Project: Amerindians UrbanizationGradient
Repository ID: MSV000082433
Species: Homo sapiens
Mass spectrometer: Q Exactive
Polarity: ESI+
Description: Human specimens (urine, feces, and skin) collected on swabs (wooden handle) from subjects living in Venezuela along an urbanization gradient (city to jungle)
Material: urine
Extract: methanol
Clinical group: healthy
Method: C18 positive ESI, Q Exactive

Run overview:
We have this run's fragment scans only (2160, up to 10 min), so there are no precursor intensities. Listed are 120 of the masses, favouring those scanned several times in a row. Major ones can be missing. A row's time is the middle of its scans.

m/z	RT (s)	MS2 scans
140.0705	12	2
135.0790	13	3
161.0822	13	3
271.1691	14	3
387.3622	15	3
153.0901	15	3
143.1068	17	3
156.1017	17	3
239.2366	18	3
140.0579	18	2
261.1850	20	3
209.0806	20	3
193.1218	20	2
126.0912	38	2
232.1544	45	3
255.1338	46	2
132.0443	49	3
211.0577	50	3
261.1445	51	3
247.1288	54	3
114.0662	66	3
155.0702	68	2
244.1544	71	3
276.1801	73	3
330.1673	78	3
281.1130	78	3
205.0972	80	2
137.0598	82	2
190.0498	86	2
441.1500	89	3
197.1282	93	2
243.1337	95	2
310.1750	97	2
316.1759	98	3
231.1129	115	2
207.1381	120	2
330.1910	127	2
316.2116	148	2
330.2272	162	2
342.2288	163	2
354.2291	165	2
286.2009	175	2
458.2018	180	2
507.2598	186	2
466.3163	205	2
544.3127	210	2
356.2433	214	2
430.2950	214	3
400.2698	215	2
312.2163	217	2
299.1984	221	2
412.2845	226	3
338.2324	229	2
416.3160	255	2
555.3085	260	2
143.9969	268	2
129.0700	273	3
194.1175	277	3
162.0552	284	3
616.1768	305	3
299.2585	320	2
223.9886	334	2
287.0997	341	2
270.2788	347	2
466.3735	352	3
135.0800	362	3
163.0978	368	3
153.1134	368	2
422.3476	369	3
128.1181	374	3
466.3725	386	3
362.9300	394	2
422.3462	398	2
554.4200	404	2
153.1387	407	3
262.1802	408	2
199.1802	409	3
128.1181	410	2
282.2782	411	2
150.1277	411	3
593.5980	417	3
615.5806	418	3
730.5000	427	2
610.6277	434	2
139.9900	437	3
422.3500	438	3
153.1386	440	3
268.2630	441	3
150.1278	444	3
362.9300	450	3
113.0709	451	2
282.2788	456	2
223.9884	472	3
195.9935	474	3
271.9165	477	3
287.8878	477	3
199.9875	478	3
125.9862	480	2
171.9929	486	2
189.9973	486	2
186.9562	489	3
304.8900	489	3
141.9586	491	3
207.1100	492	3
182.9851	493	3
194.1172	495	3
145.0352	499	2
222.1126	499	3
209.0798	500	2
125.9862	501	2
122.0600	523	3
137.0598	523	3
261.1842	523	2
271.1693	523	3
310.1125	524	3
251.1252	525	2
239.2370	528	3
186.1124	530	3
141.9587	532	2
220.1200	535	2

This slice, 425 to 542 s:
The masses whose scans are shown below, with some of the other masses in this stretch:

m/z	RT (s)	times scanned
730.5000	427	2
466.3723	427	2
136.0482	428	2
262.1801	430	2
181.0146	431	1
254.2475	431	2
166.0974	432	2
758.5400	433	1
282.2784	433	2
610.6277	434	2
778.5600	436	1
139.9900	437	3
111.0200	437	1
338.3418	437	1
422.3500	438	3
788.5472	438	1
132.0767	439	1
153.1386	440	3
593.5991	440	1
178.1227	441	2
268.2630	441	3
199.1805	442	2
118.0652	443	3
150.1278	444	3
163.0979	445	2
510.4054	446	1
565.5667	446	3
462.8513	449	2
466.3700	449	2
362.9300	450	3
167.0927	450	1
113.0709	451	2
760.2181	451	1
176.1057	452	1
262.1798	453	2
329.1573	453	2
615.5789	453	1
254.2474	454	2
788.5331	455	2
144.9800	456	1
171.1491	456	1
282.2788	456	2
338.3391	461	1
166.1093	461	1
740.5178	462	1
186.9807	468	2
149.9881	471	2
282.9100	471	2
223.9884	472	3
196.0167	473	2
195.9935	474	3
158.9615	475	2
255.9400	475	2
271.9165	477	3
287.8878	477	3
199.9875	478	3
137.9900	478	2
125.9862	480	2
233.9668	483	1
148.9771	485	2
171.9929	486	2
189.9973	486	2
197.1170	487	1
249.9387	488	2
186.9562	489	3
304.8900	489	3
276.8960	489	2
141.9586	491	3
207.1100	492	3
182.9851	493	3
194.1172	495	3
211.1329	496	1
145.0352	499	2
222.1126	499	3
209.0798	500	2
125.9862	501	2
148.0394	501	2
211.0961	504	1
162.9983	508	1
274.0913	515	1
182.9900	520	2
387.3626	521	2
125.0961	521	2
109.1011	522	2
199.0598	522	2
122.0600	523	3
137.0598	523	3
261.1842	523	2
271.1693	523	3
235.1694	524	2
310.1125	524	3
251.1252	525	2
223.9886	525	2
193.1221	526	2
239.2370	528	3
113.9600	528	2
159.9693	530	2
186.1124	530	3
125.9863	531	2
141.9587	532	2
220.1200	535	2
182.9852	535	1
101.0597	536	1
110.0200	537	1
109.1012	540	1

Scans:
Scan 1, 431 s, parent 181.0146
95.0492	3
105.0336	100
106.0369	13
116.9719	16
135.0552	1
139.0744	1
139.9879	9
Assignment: Reads as inorganic or metal-containing ion. A better scan would help confirm this.

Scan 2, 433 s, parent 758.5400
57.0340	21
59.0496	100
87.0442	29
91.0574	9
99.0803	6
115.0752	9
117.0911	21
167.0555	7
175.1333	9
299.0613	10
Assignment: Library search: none. Formula candidates: C41H76NO11+ 0.65. The first would be C41H75NO11 as [M+H]+. Assuming C41H76NO11+: peaks explained: 299.0613 C9H15O11+, 175.1333 C9H19O3+, 167.0555 C5H11O6+, 117.0911 C6H13O2+, 115.0752 C6H11O2+, 99.0803 C6H11O+, 87.0442 C4H7O2+, 59.0496 C3H7O+, 57.0340 C3H5O+.

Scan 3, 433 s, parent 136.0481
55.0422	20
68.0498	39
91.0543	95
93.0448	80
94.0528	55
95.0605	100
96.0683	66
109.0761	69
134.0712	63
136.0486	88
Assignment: Composition C4H7N3NaO+; not identified further. This ion alone may not settle the call.

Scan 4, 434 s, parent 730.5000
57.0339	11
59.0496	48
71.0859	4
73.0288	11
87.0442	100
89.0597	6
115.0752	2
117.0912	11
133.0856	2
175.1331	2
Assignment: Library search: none. Formula candidates: C39H73NO9P+ 0.56. The first would be C39H72NO9P as [M+H]+. Assuming C39H73NO9P+: fragment formulas: 117.0912 C6H13O2+, 87.0442 C4H7O2+, 73.0288 C3H5O2+, 59.0496 C3H7O+, 57.0339 C3H5O+.

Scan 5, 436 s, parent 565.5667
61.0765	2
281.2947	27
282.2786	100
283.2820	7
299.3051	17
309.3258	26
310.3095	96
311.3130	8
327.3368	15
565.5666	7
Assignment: Likely N-[2-(hexadecanoylamino)ethyl]octadecanamide, CCCCCCCCCCCCCCCCCC(=O)NCCNC(=O)CCCCCCCCCCCCCCC or a close isomer (C36H72N2O2, [M+H]+). Class: Fatty Acyls.
Fragment ions:
- 565.5666 precursor
- 327.3368 C20H43N2O+
- 310.3095 C20H40NO+
- 309.3258 C20H41N2+
- 299.3051 C18H39N2O+
- 282.2786 C18H36NO+
- 281.2947 C18H37N2+

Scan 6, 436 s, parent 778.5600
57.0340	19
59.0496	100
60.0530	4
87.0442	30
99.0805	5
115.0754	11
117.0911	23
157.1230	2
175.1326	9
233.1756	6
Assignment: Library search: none. No formula scored well. Fragments with one fitting formula: 117.0911 C6H13O2+, 115.0754 C6H11O2+, 99.0805 C6H11O+, 87.0442 C4H7O2+, 59.0496 C3H7O+, 57.0340 C3H5O+.

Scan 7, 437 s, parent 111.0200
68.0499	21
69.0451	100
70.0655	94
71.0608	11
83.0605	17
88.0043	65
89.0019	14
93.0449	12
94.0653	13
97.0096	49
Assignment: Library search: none. No formula scored well.

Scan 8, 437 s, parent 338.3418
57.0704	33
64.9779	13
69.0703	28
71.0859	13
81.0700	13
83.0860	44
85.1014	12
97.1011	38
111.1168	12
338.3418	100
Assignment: C22H44NO+; most likely C22H43NO as [M+H]+. No structure assigned.
Fragment ions:
- 338.3418 precursor
- 111.1168 C8H15+
- 97.1011 C7H13+
- 85.1014 C6H13+
- 83.0860 C6H11+
- 81.0700 C6H9+
- 71.0859 C5H11+
- 69.0703 C5H9+
- 57.0704 C4H9+

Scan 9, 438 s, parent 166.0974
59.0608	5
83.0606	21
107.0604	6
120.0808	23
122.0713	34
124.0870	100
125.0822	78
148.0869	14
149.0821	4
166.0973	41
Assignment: C8H12N3O+; most likely C8H11N3O as [M+H]+. No structure assigned.
Fragment ions:
- 166.0973 precursor
- 148.0869 C8H10N3+ loss of H2O
- 124.0870 C6H10N3+ loss of C2H2O
- 122.0713 C6H8N3+ loss of C2H4O
- 107.0604 C6H7N2+ loss of C2H5NO
- 83.0606 C4H7N2+ loss of C4H5NO
- 59.0608 C2H7N2+
Chance of each structure for C8H11N3O [M+H]+:
- N-(2,5-dimethylpyrimidin-4-yl)acetamide, CC(=O)Nc1nc(C)ncc1C (in silico), p=0.09
- CC(=O)Nc1cnc(C)nc1C (in silico), p=0.04
- CC(=O)Nc1nc(C)cnc1C (in silico), p=0.04
- other, p=0.83

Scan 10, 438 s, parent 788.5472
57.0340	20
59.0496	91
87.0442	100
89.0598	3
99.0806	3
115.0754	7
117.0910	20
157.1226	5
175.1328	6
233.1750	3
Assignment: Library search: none. No formula scored well. Fragments with one fitting formula: 117.0910 C6H13O2+, 115.0754 C6H11O2+, 87.0442 C4H7O2+, 59.0496 C3H7O+, 57.0340 C3H5O+.

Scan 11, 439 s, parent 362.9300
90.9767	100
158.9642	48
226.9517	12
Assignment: Reads as salt cluster ion.

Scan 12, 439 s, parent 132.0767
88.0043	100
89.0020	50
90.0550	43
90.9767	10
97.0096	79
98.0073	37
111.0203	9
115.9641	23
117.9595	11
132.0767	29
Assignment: Composition C4H10N3O2+; not identified further. Some main peaks are unassigned, so the spectrum may be mixed.

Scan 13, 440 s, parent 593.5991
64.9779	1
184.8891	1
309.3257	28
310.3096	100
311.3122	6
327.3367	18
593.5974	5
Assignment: Likely CCCCCCCCCCCCCCCCCC(=O)NCCNC(=O)CCCCCCCCCCCCCCCCC or a close isomer (C38H76N2O2, [M+H]+). Class: Fatty Acyls.
Fragment ions:
- 593.5974 precursor
- 327.3367 C20H43N2O+
- 310.3096 C20H40NO+
- 309.3257 C20H41N2+

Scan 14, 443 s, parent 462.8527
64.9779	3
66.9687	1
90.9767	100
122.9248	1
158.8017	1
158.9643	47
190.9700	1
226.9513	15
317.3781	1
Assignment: Reads as salt cluster ion (C4H8O10Cl2Na6K+).

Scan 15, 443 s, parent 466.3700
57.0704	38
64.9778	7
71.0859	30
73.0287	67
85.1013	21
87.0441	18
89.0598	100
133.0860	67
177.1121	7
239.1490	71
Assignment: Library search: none. No formula scored well. Fragments with one fitting formula: 133.0860 C6H13O3+, 89.0598 C4H9O2+, 87.0441 C4H7O2+, 85.1013 C6H13+, 73.0287 C3H5O2+, 71.0859 C5H11+, 57.0704 C4H9+. Often a marker: 133.0860 (polyethylene glycol unit), 89.0598 (polyethylene glycol unit); isomers are possible.

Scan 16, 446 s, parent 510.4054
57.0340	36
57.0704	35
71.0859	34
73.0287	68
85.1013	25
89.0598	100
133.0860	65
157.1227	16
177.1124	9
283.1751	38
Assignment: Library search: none. No formula scored well. Fragments with one fitting formula: 157.1227 C9H17O2+, 133.0860 C6H13O3+, 89.0598 C4H9O2+, 85.1013 C6H13+, 73.0287 C3H5O2+, 71.0859 C5H11+, 57.0704 C4H9+, 57.0340 C3H5O+. Often a marker: 133.0860 (polyethylene glycol unit), 89.0598 (polyethylene glycol unit); isomers are possible.

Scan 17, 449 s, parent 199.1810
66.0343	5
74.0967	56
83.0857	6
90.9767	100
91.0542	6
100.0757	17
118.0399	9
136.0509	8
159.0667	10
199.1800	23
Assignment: C11H23N2O+; most likely C11H22N2O as [M+H]+. No structure assigned. Some main peaks are unassigned, so the spectrum may be mixed.

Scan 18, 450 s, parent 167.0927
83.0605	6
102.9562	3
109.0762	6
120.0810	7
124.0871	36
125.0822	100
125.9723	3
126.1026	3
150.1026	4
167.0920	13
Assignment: Best ion formula, uncertain: C7H11N4O+.
Fragment ions:
- 167.0920 precursor
- 125.0822 C5H9N4+ loss of C2H2O
- 124.0871 C6H10N3+ loss of HNCO
- 109.0762 C6H9N2+ loss of CH2N2O
- 83.0605 C4H7N2+ loss of C3H4N2O
Chance of each structure for C7H10N4O [M+H]+:
- CC(=O)Nc1nc(C)nc(C)n1 (in silico), p=0.13
- CC(=O)Nc1ncc(C)c(N)n1 (in silico), p=0.03
- other, p=0.84

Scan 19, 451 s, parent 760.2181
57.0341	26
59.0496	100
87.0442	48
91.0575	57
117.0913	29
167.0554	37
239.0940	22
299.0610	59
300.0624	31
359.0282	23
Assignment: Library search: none. No formula scored well. Fragments with one fitting formula: 117.0913 C6H13O2+, 87.0442 C4H7O2+, 59.0496 C3H7O+, 57.0341 C3H5O+.

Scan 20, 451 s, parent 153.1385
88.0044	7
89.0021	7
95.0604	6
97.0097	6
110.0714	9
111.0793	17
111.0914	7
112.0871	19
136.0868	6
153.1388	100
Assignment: Composition C9H17N2+; not identified further. A better scan would help confirm this.

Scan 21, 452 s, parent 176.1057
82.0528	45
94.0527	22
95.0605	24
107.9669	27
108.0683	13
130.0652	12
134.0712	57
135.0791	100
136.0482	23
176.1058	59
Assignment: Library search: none. No formula scored well. Neutral losses: C2H6O to 130.0652. Fragments with one fitting formula: 134.0712 C7H8N3+, 130.0652 C9H8N+.

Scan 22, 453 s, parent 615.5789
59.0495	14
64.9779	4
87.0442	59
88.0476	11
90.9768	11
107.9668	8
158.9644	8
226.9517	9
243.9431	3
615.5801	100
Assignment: Reads as inorganic or metal-containing ion. A better scan would help confirm this.

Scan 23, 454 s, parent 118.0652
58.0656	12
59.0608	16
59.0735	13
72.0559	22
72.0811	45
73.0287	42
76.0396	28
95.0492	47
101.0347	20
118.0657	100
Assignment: Composition C8H8N+; not identified further.

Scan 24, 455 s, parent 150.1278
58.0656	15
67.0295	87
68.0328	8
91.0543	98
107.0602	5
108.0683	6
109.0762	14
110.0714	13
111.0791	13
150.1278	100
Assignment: Composition C10H16N+; not identified further.

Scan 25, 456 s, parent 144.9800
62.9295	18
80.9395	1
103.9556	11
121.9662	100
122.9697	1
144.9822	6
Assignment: Reads as inorganic or metal-containing ion. A better scan would help confirm this.

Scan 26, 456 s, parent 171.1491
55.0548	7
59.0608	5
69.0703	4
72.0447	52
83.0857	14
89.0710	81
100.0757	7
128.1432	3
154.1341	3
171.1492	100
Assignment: [M+H]+ of C9H18N2O; a weak lead is 3-Cyclohexyl-1,1-dimethylurea, CN(C)C(=O)NC1CCCCC1 or something close to it.
Fragment ions:
- 171.1492 precursor
- 128.1432 C8H18N+ loss of HNCO
- 100.0757 C5H10NO+ loss of C4H9N
- 89.0710 C3H9N2O+ loss of C6H10
- 83.0857 C6H11+ loss of C3H8N2O
- 72.0447 C3H6NO+ loss of C6H13N
- 69.0703 C5H9+
- 59.0608 C2H7N2+
- 55.0548 C4H7+
Chance of each structure for C9H18N2O [M+H]+:
- 3-Cyclohexyl-1,1-dimethylurea, CN(C)C(=O)NC1CCCCC1, p=0.45
- other, p=0.55

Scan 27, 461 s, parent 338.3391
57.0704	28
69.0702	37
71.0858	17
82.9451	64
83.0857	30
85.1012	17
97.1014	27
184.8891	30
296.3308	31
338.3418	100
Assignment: C22H44NO+; most likely C22H43NO as [M+H]+. No structure assigned.
Fragment ions:
- 338.3418 precursor
- 296.3308 C20H42N+ loss of C2H2O
- 97.1014 C7H13+
- 85.1012 C6H13+
- 83.0857 C6H11+
- 71.0858 C5H11+
- 69.0702 C5H9+
- 57.0704 C4H9+

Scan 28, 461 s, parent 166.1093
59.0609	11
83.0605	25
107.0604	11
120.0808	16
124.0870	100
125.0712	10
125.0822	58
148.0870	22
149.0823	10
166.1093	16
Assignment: Composition C7H12N5+; not identified further.
Fragment ions:
- 166.1093 precursor
- 149.0823 C7H9N4+ loss of NH3
- 125.0822 C5H9N4+ loss of C2H3N
- 124.0870 C6H10N3+ loss of CH2N2
- 107.0604 C6H7N2+ loss of CH5N3
- 83.0605 C4H7N2+ loss of C3H5N3
- 59.0609 C2H7N2+

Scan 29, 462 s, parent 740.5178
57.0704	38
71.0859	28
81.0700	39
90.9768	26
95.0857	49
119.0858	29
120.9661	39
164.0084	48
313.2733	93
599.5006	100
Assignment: Composition C41H75NO8P+; not identified further. Class: Glycerophospholipids.
Fragment ions:
- 599.5006 C39H67O4+
- 313.2733 C19H37O3+
- 119.0858 C9H11+
- 95.0857 C7H11+
- 81.0700 C6H9+
- 71.0859 C5H11+
- 57.0704 C4H9+

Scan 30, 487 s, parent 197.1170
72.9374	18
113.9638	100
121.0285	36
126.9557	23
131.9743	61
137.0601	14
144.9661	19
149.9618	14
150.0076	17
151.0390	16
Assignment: Best ion formula, uncertain: C11H17O3+. Some main peaks are unassigned, so the spectrum may be mixed.

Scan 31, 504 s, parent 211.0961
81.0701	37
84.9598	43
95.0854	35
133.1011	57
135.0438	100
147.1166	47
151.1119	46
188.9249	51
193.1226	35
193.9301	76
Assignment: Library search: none. No formula scored well. Fragments with one fitting formula: 151.1119 C10H15O+, 133.1011 C10H13+, 95.0854 C7H11+, 81.0701 C6H9+.

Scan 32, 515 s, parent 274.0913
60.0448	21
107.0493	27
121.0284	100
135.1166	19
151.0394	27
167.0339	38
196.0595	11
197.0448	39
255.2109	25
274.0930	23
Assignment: Composition C11H16NO7+; not identified further.
Fragment ions:
- 274.0930 precursor
- 197.0448 C9H9O5+ loss of C2H7NO2
- 196.0595 C9H10NO4+ loss of C2H6O3
- 167.0339 C8H7O4+
- 151.0394 C8H7O3+
- 121.0284 C7H5O2+
- 107.0493 C7H7O+
- 60.0448 C2H6NO+

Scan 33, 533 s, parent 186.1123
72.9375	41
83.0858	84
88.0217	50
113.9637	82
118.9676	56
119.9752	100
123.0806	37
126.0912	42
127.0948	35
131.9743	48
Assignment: Composition C9H16NO3+; not identified further. A better scan would help confirm this. Some main peaks are unassigned, so the spectrum may be mixed.

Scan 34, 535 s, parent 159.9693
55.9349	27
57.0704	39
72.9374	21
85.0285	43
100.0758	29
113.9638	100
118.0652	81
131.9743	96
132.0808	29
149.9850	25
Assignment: Reads as iron adduct ion (FeC3H6NO3+).

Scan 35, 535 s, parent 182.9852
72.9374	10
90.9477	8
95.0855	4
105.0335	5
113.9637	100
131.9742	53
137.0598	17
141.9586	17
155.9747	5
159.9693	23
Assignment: Reads as iron adduct ion (FeC5H7N2O2+). A better scan would help confirm this.

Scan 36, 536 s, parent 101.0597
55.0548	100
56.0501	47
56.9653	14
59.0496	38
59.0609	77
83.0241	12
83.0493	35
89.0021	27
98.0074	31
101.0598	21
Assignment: C5H9O2+; most likely C5H8O2 as [M+H]+. No structure assigned.

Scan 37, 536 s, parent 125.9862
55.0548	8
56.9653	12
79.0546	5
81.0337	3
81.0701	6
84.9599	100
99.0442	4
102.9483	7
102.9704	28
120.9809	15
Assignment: Reads as calcium adduct ion (CaC3H4NO2+).

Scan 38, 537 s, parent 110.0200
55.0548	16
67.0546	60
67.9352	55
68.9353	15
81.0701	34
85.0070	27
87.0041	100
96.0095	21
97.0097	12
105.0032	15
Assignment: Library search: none. No formula scored well.

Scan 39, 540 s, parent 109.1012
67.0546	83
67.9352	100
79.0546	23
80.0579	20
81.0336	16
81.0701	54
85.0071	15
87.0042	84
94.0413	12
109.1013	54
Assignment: Composition C8H13+; not identified further. May be an in-source fragment.

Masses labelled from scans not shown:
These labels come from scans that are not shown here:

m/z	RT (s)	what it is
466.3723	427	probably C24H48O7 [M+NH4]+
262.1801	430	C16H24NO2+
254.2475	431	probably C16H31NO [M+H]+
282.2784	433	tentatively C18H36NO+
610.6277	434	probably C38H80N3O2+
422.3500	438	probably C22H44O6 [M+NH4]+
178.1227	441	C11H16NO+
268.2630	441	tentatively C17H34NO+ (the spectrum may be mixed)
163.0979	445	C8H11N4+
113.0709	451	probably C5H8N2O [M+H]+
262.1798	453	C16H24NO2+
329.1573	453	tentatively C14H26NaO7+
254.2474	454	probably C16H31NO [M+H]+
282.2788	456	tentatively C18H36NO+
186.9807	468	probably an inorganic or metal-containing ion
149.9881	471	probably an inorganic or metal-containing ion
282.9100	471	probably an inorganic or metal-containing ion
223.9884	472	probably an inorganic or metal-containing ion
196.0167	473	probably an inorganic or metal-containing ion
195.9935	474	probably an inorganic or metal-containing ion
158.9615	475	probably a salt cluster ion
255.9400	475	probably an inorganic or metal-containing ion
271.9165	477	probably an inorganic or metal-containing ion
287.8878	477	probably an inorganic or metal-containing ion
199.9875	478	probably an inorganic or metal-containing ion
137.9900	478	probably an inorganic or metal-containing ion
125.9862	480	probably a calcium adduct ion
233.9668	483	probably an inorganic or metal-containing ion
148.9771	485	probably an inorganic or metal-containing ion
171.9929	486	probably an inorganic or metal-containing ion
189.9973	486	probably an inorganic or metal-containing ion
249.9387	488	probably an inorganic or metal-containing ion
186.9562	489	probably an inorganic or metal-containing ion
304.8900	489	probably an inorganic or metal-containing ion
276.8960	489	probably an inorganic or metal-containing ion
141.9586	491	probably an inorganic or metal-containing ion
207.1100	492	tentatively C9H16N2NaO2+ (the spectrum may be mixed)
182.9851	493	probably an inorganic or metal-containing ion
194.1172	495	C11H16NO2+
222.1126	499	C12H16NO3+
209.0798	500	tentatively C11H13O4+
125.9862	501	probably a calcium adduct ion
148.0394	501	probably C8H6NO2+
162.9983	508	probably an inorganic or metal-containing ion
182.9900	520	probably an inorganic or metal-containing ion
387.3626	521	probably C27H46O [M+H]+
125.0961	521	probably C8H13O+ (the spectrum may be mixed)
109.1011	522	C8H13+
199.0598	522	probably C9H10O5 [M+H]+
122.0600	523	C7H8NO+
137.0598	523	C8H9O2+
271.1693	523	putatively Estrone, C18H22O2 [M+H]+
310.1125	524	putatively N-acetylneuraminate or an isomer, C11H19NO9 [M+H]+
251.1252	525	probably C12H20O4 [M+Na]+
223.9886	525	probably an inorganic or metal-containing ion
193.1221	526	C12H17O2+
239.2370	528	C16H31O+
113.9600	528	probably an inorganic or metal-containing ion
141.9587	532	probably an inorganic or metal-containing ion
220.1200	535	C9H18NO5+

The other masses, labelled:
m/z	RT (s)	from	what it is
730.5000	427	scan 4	unlabelled
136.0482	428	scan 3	probably C4H7N3NaO+
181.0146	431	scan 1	probably an inorganic or metal-containing ion
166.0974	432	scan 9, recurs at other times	probably C8H11N3O [M+H]+ (perhaps background, or a peak's tail)
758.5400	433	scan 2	unlabelled
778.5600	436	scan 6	unlabelled
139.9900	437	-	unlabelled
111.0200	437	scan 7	unlabelled
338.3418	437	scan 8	probably C22H43NO [M+H]+
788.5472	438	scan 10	unlabelled
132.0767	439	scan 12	probably C4H10N3O2+ (the spectrum may be mixed)
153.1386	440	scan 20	probably C9H17N2+
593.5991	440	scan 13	likely CCCCCCCCCCCCCCCCCC(=O)NCCNC(=O)CCCCCCCCCCCCCCCCC or an isomer, C38H76N2O2 [M+H]+, usually a lab contaminant
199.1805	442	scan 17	probably C11H22N2O [M+H]+ (the spectrum may be mixed)
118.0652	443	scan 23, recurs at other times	probably C8H8N+ (perhaps background, or a peak's tail)
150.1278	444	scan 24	probably C10H16N+
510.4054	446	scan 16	unlabelled
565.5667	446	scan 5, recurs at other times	likely N-[2-(hexadecanoylamino)ethyl]octadecanamide or an isomer, C36H72N2O2 [M+H]+, usually a lab contaminant (perhaps background, or a peak's tail)
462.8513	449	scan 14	probably a salt cluster ion
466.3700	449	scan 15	unlabelled
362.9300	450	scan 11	probably a salt cluster ion
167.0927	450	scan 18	tentatively C7H11N4O+
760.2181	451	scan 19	unlabelled
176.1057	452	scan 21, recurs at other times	unlabelled (perhaps background, or a peak's tail)
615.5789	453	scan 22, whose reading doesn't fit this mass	unlabelled
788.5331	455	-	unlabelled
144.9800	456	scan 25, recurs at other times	probably an inorganic or metal-containing ion (perhaps background, or a peak's tail)
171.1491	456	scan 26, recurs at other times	tentatively 3-Cyclohexyl-1,1-dimethylurea or an isomer, C9H18N2O [M+H]+ (perhaps background, or a peak's tail)
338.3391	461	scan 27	probably C22H43NO [M+H]+
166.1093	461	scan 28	C7H12N5+
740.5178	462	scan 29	C41H75NO8P+
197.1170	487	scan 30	tentatively C11H17O3+ (the spectrum may be mixed)
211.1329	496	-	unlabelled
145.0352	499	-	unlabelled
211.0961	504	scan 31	unlabelled
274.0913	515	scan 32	C11H16NO7+
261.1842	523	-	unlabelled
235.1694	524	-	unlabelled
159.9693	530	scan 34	probably an iron adduct ion
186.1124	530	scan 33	probably C9H16NO3+ (the spectrum may be mixed)
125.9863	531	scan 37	probably a calcium adduct ion
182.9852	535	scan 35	probably an iron adduct ion
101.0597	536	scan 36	probably C5H8O2 [M+H]+
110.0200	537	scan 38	unlabelled
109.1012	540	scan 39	probably C8H13+